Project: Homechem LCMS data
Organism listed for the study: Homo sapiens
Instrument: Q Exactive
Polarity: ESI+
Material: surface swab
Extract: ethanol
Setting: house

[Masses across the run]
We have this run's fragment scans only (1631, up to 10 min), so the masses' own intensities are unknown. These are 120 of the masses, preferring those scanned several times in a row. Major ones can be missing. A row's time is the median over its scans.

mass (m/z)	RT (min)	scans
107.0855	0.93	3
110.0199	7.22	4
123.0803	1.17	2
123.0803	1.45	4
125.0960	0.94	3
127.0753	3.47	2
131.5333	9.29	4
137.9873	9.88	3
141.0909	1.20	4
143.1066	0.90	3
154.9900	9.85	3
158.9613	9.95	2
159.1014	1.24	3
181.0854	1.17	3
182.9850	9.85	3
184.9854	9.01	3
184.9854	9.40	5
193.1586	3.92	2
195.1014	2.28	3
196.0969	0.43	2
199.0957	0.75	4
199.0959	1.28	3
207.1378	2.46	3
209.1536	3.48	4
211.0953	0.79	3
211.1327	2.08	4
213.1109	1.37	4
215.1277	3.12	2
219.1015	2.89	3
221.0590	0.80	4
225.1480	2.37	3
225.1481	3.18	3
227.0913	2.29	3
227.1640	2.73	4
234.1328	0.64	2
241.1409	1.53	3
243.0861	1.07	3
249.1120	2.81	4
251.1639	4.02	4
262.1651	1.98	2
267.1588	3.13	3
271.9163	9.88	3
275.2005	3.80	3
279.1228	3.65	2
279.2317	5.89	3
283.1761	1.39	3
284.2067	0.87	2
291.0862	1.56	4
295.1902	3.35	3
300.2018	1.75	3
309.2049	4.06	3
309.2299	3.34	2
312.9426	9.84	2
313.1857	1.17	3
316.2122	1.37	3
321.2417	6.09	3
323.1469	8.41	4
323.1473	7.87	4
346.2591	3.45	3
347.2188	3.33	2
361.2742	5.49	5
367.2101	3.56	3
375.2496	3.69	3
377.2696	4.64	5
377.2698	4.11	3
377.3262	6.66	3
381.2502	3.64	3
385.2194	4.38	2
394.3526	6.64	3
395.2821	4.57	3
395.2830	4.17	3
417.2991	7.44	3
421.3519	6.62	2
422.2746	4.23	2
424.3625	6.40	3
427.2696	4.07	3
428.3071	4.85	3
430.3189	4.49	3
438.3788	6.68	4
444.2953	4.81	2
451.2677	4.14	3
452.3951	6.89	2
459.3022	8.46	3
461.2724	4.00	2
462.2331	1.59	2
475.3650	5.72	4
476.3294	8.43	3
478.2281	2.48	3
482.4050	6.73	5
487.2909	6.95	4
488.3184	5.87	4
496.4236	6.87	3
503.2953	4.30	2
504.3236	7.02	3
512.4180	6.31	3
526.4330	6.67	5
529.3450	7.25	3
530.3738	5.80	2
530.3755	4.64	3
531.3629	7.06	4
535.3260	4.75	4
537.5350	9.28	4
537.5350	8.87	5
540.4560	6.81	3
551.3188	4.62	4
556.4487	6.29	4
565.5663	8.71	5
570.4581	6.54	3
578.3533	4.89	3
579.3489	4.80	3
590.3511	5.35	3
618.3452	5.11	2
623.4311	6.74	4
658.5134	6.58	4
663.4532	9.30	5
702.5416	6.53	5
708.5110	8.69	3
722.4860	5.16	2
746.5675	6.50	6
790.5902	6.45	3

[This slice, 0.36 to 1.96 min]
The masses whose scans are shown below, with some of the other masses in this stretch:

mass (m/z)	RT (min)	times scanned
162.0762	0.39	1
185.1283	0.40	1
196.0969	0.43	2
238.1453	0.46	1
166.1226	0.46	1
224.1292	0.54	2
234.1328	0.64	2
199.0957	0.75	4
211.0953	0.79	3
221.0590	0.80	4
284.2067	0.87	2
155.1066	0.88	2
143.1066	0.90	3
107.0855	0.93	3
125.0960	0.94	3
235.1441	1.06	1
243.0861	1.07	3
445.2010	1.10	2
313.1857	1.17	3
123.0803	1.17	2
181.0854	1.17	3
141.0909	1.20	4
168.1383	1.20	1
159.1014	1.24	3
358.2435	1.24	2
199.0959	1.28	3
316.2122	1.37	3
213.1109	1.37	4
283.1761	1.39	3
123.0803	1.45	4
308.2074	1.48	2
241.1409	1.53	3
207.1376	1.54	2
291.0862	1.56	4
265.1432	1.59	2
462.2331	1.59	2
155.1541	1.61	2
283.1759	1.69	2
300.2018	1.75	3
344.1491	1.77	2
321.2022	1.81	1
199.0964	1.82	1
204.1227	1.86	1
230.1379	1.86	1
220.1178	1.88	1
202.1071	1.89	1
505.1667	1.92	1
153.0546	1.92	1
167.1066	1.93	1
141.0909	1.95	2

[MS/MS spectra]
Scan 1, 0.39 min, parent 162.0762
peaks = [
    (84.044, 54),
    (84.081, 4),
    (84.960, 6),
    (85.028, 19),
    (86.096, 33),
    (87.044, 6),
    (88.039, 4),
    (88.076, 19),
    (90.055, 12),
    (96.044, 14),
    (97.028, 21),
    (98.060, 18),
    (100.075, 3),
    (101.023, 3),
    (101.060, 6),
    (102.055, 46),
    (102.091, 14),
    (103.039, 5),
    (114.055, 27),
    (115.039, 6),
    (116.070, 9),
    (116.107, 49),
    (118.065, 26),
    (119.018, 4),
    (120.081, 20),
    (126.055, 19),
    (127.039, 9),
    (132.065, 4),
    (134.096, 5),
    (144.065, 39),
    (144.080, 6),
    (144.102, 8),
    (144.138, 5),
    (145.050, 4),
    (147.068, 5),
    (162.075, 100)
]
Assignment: The ion is C6H12NO4+. Confidence 1.00.
Assigned peaks: 84.044 C4H6NO+ (C2H6O3 lost); 84.081 C5H10N+ (CH2O4 lost); 85.028 C4H5O2+ (C2H7NO2 lost); 87.044 C4H7O2+ (C2H5NO2 lost); 88.039 C3H6NO2+ (C3H6O2 lost); 88.076 C4H10NO+ (C2H2O3 lost); 90.055 C3H8NO2+ (C3H4O2 lost); 96.044 C5H6NO+; 97.028 C5H5O2+; 98.060 C5H8NO+ (CH2O2 + H2O lost); 100.075 C5H10NO+ (CH2O3 lost); 101.023 C4H5O3+ (C2H7NO lost); 101.060 C5H9O2+ (CH3NO2 lost); 102.055 C4H8NO2+ (C2H4O2 lost); 103.039 C4H7O3+ (C2H5NO lost); 114.055 C5H8NO2+ (CH4O2 lost); 115.039 C5H7O3+ (CH5NO lost); 116.070 C5H10NO2+ (CH2O2 lost); 126.055 C6H8NO2+ (2 H2O lost); 127.039 C6H7O3+ (H2O + NH3 lost); 132.065 C5H10NO3+ (CH2O lost); 144.065 C6H10NO3+ (H2O lost); 145.050 C6H9O4+ (NH3 lost); 162.075 C6H12NO4+ precursor
Chance of each structure: 0.08 3-amino-3-deoxy-glucopyranose, NC1C(O)C(O)OC(CO)C1O as [M+H-H2O]+; 0.05 Glucosamine, NC1C(O)OC(CO)C(O)C1O as [M+H-H2O]+; 0.03 2-amino-6,8-dioxabicyclo[3.2.1]octane-3,4-diol, NC1C2COC(O2)C(O)C1O as [M+H]+; 0.84 not listed

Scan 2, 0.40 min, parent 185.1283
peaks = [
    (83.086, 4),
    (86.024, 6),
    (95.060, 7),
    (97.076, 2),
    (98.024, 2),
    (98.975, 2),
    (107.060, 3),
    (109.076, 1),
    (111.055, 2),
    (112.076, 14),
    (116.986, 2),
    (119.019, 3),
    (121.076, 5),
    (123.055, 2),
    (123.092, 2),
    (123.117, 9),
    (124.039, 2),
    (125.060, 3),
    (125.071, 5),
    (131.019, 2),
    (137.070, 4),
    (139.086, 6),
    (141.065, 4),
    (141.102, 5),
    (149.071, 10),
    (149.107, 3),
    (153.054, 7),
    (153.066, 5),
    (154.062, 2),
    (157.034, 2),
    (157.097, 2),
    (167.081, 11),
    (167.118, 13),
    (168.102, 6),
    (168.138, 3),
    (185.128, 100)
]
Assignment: C9H17N2O2+; most likely C9H16N2O2 as [M+H]+. No structure assigned. Confidence 0.84.
Assigned peaks: 83.086 C6H11+ (C3H6N2O2 lost); 86.024 C3H4NO2+ (C6H13N lost); 95.060 C5H7N2+ (C4H10O2 lost); 97.076 C5H9N2+ (C4H8O2 lost); 98.024 C4H4NO2+ (C5H13N lost); 107.060 C6H7N2+; 109.076 C6H9N2+ (C3H8O2 lost); 111.055 C5H7N2O+ (C4H10O lost); 112.076 C6H10NO+ (C3H7NO lost); 121.076 C7H9N2+; 123.055 C6H7N2O+; 123.092 C7H11N2+ (C2H6O2 lost); 125.060 C7H9O2+ (C2H8N2 lost); 125.071 C6H9N2O+ (C3H8O lost); 137.070 C7H9N2O+; 139.086 C7H11N2O+ (C2H6O lost); 141.065 C6H9N2O2+ (C3H8 lost); 141.102 C7H13N2O+ (C2H4O lost); 149.107 C9H13N2+ (2 H2O lost); 157.097 C7H13N2O2+ (C2H4 lost); 167.118 C9H15N2O+ (H2O lost); 168.102 C9H14NO2+ (NH3 lost); 185.128 C9H17N2O2+ precursor

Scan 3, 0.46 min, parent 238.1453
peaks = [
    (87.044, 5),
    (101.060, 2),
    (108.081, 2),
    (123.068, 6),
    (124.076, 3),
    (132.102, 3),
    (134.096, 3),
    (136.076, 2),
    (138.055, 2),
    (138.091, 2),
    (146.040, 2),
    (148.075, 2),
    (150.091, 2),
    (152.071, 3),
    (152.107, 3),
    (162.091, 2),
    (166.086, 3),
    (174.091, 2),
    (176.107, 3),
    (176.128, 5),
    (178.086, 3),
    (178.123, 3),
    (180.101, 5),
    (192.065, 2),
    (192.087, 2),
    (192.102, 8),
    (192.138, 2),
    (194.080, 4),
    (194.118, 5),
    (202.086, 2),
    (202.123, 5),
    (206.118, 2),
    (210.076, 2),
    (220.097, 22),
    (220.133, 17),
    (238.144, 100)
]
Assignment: By mass alone: 152.107 C9H14NO+, 152.071 C8H10NO2+, 150.091 C9H12NO+, 138.091 C8H12NO+, 138.055 C7H8NO2+, 136.076 C8H10NO+, 134.096 C9H12N+, 132.102 C6H14NO2+, 124.076 C7H10NO+, 108.081 C7H10N+, 101.060 C5H9O2+, 87.044 C4H7O2+.

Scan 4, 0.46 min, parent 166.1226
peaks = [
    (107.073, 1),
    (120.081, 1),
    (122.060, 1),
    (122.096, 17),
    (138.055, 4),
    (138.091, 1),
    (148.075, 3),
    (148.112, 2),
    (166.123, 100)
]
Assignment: The ion is C10H16NO+. Confidence 1.00.
Assigned peaks: 120.081 C8H10N+ (C2H6O lost); 122.060 C7H8NO+ (C3H8 lost); 122.096 C8H12N+ (C2H4O lost); 138.091 C8H12NO+ (C2H4 lost); 148.112 C10H14N+ (H2O lost); 166.123 C10H16NO+ precursor

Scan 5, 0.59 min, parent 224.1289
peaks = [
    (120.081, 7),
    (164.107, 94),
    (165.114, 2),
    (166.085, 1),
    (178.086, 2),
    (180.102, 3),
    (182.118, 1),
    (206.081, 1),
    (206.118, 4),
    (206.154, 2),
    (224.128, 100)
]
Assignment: The ion is C12H18NO3+. Confidence 0.92.
Assigned peaks: 120.081 C8H10N+ (C4H8O3 lost); 164.107 C10H14NO+ (C2H4O2 lost); 206.118 C12H16NO2+ (H2O lost); 224.128 C12H18NO3+ precursor

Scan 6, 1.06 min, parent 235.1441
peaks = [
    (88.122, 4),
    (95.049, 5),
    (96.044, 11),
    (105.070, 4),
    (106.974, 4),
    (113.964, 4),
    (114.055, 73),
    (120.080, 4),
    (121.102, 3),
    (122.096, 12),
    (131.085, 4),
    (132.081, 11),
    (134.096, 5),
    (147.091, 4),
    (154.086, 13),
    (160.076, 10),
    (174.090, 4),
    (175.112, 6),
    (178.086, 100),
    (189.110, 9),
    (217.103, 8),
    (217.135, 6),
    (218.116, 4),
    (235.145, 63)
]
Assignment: Best ion formula, uncertain: C13H19N2O2+. Confidence 0.77.
Assigned peaks: 95.049 C6H7O+ (C7H12N2O lost); 96.044 C5H6NO+ (C8H13NO lost); 105.070 C8H9+ (C5H10N2O2 lost); 114.055 C5H8NO2+ (C8H11N lost); 120.080 C8H10N+ (C5H9NO2 lost); 122.096 C8H12N+ (C5H7NO2 lost); 132.081 C9H10N+ (C4H9NO2 lost); 134.096 C9H12N+ (C4H7NO2 lost); 147.091 C9H11N2+ (C4H8O2 lost); 154.086 C8H12NO2+ (C5H7N lost); 160.076 C10H10NO+ (C3H9NO lost); 174.090 C11H12NO+ (C2H7NO lost); 175.112 C12H15O+ (CH4N2O lost); 178.086 C10H12NO2+ (C3H7N lost); 235.145 C13H19N2O2+ precursor

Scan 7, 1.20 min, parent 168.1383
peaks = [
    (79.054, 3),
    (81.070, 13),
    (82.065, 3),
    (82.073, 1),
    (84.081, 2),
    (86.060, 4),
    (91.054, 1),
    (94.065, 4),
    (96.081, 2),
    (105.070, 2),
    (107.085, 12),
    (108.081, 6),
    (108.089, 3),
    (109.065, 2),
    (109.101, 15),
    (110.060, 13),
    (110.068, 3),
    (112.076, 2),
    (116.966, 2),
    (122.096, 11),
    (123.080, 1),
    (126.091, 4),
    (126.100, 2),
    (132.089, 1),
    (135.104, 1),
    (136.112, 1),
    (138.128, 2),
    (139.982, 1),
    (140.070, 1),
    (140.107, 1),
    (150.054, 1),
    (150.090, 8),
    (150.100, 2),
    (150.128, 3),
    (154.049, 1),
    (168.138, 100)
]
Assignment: The ion is C10H18NO+. Confidence 1.00.
Assigned peaks: 79.054 C6H7+ (C4H11NO lost); 81.070 C6H9+ (C4H9NO lost); 82.065 C5H8N+ (C5H10O lost); 84.081 C5H10N+ (C5H8O lost); 86.060 C4H8NO+ (C6H10 lost); 91.054 C7H7+; 94.065 C6H8N+ (C4H10O lost); 96.081 C6H10N+ (C4H8O lost); 105.070 C8H9+; 107.085 C8H11+ (C2H7NO lost); 108.081 C7H10N+ (C3H8O lost); 109.065 C7H9O+ (C3H9N lost); 109.101 C8H13+ (C2H5NO lost); 110.060 C6H8NO+ (C4H10 lost); 112.076 C6H10NO+ (C4H8 lost); 122.096 C8H12N+ (C2H6O lost); 123.080 C8H11O+ (C2H7N lost); 126.091 C7H12NO+ (C3H6 lost); 136.112 C9H14N+ (CH4O lost); 138.128 C9H16N+ (CH2O lost); 140.107 C8H14NO+ (C2H4 lost); 150.128 C10H16N+ (H2O lost); 168.138 C10H18NO+ precursor

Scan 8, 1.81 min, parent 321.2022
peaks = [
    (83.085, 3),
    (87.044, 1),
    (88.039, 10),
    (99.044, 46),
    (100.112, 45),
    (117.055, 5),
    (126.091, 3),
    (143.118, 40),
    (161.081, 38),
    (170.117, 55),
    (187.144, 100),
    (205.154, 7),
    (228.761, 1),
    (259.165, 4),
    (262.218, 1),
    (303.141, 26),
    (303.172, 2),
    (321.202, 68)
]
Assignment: C14H29N2O6+; most likely C14H28N2O6 as [M+H]+. No structure assigned. Confidence 0.95.
Assigned peaks: 88.039 C3H6NO2+; 99.044 C5H7O2+; 100.112 C6H14N+; 117.055 C5H9O3+; 143.118 C7H15N2O+ (C7H14O5 lost); 161.081 C7H13O4+ (C7H16N2O2 lost); 170.117 C9H16NO2+ (C5H13NO4 lost); 187.144 C9H19N2O2+ (C5H10O4 lost); 205.154 C9H21N2O3+ (C5H8O3 lost); 321.202 C14H29N2O6+ precursor

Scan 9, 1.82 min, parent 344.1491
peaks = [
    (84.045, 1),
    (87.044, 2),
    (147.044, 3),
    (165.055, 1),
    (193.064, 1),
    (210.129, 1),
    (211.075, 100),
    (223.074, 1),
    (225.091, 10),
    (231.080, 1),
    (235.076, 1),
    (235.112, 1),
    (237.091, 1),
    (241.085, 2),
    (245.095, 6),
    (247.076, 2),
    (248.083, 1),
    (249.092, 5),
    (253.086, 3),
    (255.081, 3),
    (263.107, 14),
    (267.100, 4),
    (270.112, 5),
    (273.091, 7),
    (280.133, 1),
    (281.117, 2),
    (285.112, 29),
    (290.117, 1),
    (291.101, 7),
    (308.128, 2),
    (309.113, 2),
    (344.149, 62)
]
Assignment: Best ion formula, uncertain: C19H22NO5+. Confidence 0.84.
Assigned peaks: 211.075 C14H11O2+ (C5H11NO3 lost); 225.091 C15H13O2+ (C4H9NO3 lost); 245.095 C18H13O+; 249.092 C17H13O2+; 263.107 C18H15O2+; 267.100 C17H15O3+ (C2H7NO2 lost); 270.112 C16H16NO3+ (C3H6O2 lost); 273.091 C19H13O2+; 285.112 C17H17O4+ (C2H5NO lost); 291.101 C19H15O3+ (2 H2O + NH3 lost); 344.149 C19H22NO5+ precursor

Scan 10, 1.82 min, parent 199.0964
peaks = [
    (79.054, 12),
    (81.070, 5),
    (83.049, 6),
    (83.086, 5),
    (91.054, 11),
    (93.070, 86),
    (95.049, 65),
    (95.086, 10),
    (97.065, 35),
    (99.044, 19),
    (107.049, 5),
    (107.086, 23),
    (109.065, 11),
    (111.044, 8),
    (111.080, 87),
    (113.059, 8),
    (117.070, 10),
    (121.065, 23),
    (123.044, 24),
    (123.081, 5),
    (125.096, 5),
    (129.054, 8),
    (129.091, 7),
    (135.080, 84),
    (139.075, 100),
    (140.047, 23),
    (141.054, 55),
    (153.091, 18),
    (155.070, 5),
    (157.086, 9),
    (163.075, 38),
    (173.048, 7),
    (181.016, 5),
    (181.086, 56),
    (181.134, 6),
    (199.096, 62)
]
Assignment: C10H15O4+; most likely C10H14O4 as [M+H]+. No structure assigned. Confidence 0.86.
Assigned peaks: 79.054 C6H7+ (C4H8O4 lost); 81.070 C6H9+ (C4H6O4 lost); 83.049 C5H7O+ (C5H8O3 lost); 83.086 C6H11+ (C4H4O4 lost); 91.054 C7H7+ (C3H8O4 lost); 93.070 C7H9+ (C3H6O4 lost); 95.049 C6H7O+ (C4H8O3 lost); 95.086 C7H11+ (C3H4O4 lost); 97.065 C6H9O+ (C4H6O3 lost); 99.044 C5H7O2+ (C5H8O2 lost); 107.049 C7H7O+ (C3H8O3 lost); 107.086 C8H11+ (C2H4O4 lost); 109.065 C7H9O+ (C3H6O3 lost); 111.044 C6H7O2+ (C4H8O2 lost); 111.080 C7H11O+ (C3H4O3 lost); 113.059 C6H9O2+ (C4H6O2 lost); 117.070 C9H9+; 121.065 C8H9O+ (C2H6O3 lost); 123.044 C7H7O2+ (C3H8O2 lost); 123.081 C8H11O+ (C2H4O3 lost); 129.054 C6H9O3+ (C4H6O lost); 129.091 C7H13O2+ (C3H2O2 lost); 135.080 C9H11O+ (CH2O2 + H2O lost); 139.075 C8H11O2+ (C2H4O2 lost); 140.047 C7H8O3+•; 141.054 C7H9O3+ (C3H6O lost); 153.091 C9H13O2+ (CH2O2 lost); 155.070 C8H11O3+ (C2H4O lost); 157.086 C8H13O3+ (C2H2O lost); 163.075 C10H11O2+ (2 H2O lost); 181.086 C10H13O3+ (H2O lost); 199.096 C10H15O4+ precursor

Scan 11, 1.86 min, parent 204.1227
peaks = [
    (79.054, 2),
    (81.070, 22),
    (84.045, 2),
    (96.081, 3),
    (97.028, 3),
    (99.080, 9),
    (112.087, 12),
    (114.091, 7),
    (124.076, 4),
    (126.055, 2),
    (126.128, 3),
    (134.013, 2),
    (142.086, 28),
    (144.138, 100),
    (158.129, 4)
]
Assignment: The ion is C9H18NO4+. Confidence 0.93.
Assigned peaks: 81.070 C6H9+ (C3H9NO4 lost); 99.080 C6H11O+ (C3H7NO3 lost); 114.091 C6H12NO+ (C3H6O3 lost); 124.076 C7H10NO+; 142.086 C7H12NO2+ (C2H6O2 lost)

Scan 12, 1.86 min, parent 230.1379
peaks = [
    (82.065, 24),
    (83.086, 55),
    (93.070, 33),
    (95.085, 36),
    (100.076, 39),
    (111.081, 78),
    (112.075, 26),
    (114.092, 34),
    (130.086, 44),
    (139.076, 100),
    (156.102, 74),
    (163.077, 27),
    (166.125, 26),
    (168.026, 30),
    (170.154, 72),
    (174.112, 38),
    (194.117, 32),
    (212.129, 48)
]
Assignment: Best ion formula, uncertain: C11H20NO4+. Confidence 0.70.
Assigned peaks: 82.065 C5H8N+ (C6H12O4 lost); 83.086 C6H11+ (C5H9NO4 lost); 93.070 C7H9+ (C4H11NO4 lost); 95.085 C7H11+ (C4H9NO4 lost); 100.076 C5H10NO+ (C6H10O3 lost); 111.081 C7H11O+ (C4H9NO3 lost); 112.075 C6H10NO+ (C5H10O3 lost); 114.092 C6H12NO+ (C5H8O3 lost); 130.086 C6H12NO2+ (C5H8O2 lost); 139.076 C8H11O2+ (C3H9NO2 lost); 156.102 C8H14NO2+ (C3H6O2 lost); 174.112 C8H16NO3+ (C3H4O lost); 194.117 C11H16NO2+ (2 H2O lost); 212.129 C11H18NO3+ (H2O lost)

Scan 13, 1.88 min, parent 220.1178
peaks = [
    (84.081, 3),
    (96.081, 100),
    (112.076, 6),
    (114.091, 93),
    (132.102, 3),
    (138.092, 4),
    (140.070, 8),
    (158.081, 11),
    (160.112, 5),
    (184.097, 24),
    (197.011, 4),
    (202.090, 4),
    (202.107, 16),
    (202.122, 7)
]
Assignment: C9H18NO5+; most likely C9H17NO5 as [M+H]+. No structure assigned. Confidence 0.95.
Assigned peaks: 96.081 C6H10N+ (C3H8O5 lost); 112.076 C6H10NO+ (C3H8O4 lost); 114.091 C6H12NO+ (C3H6O4 lost); 138.092 C8H12NO+; 140.070 C7H10NO2+; 158.081 C7H12NO3+ (C2H6O2 lost); 184.097 C9H14NO3+ (2 H2O lost); 202.107 C9H16NO4+ (H2O lost)

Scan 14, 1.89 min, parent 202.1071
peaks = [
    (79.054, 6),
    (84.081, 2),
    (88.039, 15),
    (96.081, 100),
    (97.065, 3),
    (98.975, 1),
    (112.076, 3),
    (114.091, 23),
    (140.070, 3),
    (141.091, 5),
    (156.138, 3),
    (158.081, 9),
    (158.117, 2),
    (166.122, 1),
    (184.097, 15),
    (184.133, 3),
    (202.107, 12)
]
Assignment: Comes out with scan 13, and together they fit one molecule, C9H17NO5, as [M+H]+ there and [M+H-H2O]+ here. So this ion is probably C9H16NO4+.
Assigned peaks: 79.054 C6H7+ (C3H9NO4 lost); 88.039 C3H6NO2+ (C6H10O2 lost); 96.081 C6H10N+ (C3H6O4 lost); 114.091 C6H12NO+ (C3H4O3 lost); 141.091 C8H13O2+ (CH3NO2 lost); 158.081 C7H12NO3+ (C2H4O lost); 184.097 C9H14NO3+ (H2O lost); 202.107 C9H16NO4+ precursor

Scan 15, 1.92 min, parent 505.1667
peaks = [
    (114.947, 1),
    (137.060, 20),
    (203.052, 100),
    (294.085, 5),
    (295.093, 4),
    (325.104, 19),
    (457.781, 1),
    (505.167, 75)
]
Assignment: [M+Na]+, C23H30O11, COc1cc(C(CO)C(OC2OC(CO)C(O)C(O)C2O)c2ccc(O)c(OC)c2)ccc1O, Hovetrichoside A [level 2] Isomers are not excluded.
Assigned peaks: 137.060 C8H9O2+; 203.052 C6H12NaO6+; 295.093 C16H16NaO4+; 325.104 C17H18NaO5+ (C6H12O6 lost); 505.167 C23H30NaO11+ precursor

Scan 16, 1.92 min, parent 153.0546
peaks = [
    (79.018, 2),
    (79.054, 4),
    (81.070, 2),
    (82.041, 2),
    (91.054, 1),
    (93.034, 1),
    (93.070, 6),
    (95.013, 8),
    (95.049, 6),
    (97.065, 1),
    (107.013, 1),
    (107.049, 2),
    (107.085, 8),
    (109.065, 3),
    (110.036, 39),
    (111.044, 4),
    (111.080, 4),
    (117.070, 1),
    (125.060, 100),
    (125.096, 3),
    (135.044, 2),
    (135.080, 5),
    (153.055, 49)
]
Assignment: The ion is C8H9O3+. Possibly formed in the source. Confidence 1.00.
Assigned peaks: 95.013 C5H3O2+ (C3H6O lost); 95.049 C6H7O+ (C2H2O2 lost); 110.036 C6H6O2+•; 125.060 C7H9O2+ (CO lost); 153.055 C8H9O3+ precursor

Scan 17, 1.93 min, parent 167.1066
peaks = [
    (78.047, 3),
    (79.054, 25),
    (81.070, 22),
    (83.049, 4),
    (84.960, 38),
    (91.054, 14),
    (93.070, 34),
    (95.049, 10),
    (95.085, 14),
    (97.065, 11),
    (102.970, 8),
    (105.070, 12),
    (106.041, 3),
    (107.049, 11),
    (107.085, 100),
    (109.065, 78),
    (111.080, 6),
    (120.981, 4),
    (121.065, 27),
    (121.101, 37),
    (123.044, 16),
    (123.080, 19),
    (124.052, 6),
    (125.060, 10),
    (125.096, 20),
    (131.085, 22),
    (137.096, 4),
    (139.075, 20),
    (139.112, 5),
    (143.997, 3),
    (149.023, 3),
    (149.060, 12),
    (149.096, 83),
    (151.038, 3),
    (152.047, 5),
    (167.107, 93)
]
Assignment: The ion is C10H15O2+. Confidence 1.00.
Assigned peaks: 79.054 C6H7+ (C4H8O2 lost); 81.070 C6H9+ (C4H6O2 lost); 91.054 C7H7+ (C3H8O2 lost); 93.070 C7H9+ (C3H6O2 lost); 95.049 C6H7O+ (C4H8O lost); 95.085 C7H11+ (C3H4O2 lost); 97.065 C6H9O+ (C4H6O lost); 105.070 C8H9+ (C2H6O2 lost); 107.049 C7H7O+ (C3H8O lost); 107.085 C8H11+ (C2H4O2 lost); 109.065 C7H9O+ (C3H6O lost); 111.080 C7H11O+ (C3H4O lost); 121.065 C8H9O+ (C2H6O lost); 121.101 C9H13+ (CH2O2 lost); 123.044 C7H7O2+ (C3H8 lost); 123.080 C8H11O+ (C2H4O lost); 125.060 C7H9O2+ (C3H6 lost); 131.085 C10H11+ (2 H2O lost); 139.075 C8H11O2+ (C2H4 lost); 139.112 C9H15O+ (CO lost); 149.096 C10H13O+ (H2O lost); 167.107 C10H15O2+ precursor

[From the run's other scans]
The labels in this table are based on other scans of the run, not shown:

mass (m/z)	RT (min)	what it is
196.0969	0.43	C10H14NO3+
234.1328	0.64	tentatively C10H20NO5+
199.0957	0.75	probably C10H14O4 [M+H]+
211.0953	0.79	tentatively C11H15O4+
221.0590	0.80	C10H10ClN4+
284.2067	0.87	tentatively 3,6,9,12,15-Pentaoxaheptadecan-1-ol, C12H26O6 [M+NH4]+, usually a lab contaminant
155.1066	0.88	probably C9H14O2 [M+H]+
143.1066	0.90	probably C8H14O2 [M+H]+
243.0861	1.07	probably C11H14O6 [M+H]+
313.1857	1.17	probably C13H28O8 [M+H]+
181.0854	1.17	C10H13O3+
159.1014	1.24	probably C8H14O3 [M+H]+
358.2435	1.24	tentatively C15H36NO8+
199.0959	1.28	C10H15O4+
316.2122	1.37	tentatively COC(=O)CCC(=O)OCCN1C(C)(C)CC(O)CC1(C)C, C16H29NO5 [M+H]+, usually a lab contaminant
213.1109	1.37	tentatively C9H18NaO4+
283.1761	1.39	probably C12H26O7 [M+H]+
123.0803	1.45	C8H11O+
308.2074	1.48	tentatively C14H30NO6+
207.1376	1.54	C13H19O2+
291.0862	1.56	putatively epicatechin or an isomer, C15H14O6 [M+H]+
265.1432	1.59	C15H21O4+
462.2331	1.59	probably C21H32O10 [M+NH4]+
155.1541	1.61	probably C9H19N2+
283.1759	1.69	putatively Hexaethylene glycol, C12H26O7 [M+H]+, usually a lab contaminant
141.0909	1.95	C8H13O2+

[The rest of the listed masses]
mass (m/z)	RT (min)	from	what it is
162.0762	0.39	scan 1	C6H12NO4+
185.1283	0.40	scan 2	probably C9H16N2O2 [M+H]+
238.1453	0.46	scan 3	unknown
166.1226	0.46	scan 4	C10H16NO+
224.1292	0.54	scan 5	C12H18NO3+
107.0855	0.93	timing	probably [M+H-2H2O]+ of the molecule that gives 143.1066 (C8H14O2)
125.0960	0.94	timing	probably [M+H-H2O]+ of the molecule that gives 143.1066 (C8H14O2)
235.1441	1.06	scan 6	tentatively C13H19N2O2+
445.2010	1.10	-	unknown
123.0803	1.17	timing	probably [M+H-2H2O]+ of the molecule that gives 159.1014 (C8H14O3)
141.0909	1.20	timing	probably [M+H-H2O]+ of the molecule that gives 159.1014 (C8H14O3)
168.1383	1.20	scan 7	C10H18NO+
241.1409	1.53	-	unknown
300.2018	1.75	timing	probably [M+NH4]+ of the molecule that gives 283.1759 (putatively Hexaethylene glycol), usually a lab contaminant
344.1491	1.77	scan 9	tentatively C19H22NO5+
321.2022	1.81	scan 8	probably C14H28N2O6 [M+H]+
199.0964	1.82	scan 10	probably C10H14O4 [M+H]+
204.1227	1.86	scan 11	C9H18NO4+
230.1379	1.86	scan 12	tentatively C11H20NO4+
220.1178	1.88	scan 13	probably C9H17NO5 [M+H]+
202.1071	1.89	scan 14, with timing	probably [M+H-H2O]+ of the molecule that gives 220.1178 (C9H17NO5)
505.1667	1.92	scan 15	putatively Hovetrichoside A or an isomer, C23H30O11 [M+Na]+
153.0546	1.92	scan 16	C8H9O3+
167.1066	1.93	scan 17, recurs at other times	C10H15O2+ (perhaps background, or a peak's tail)

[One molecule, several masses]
- At 0.90 min, 3 masses probably come from one molecule, C8H14O2: 143.1066 [M+H]+, 125.0960 [M+H-H2O]+ and 107.0855 [M+H-2H2O]+.
- At 1.24 min, 3 masses probably come from one molecule, C8H14O3: 159.1014 [M+H]+, 141.0909 [M+H-H2O]+ and 123.0803 [M+H-2H2O]+.
- At 1.69 min, 2 masses probably come from one molecule, putatively Hexaethylene glycol (C12H26O7), usually a lab contaminant: 283.1759 [M+H]+ and 300.2018 [M+NH4]+.
- At 1.88 min, 2 masses probably come from one molecule, C9H17NO5: 220.1178 [M+H]+ and 202.1071 [M+H-H2O]+.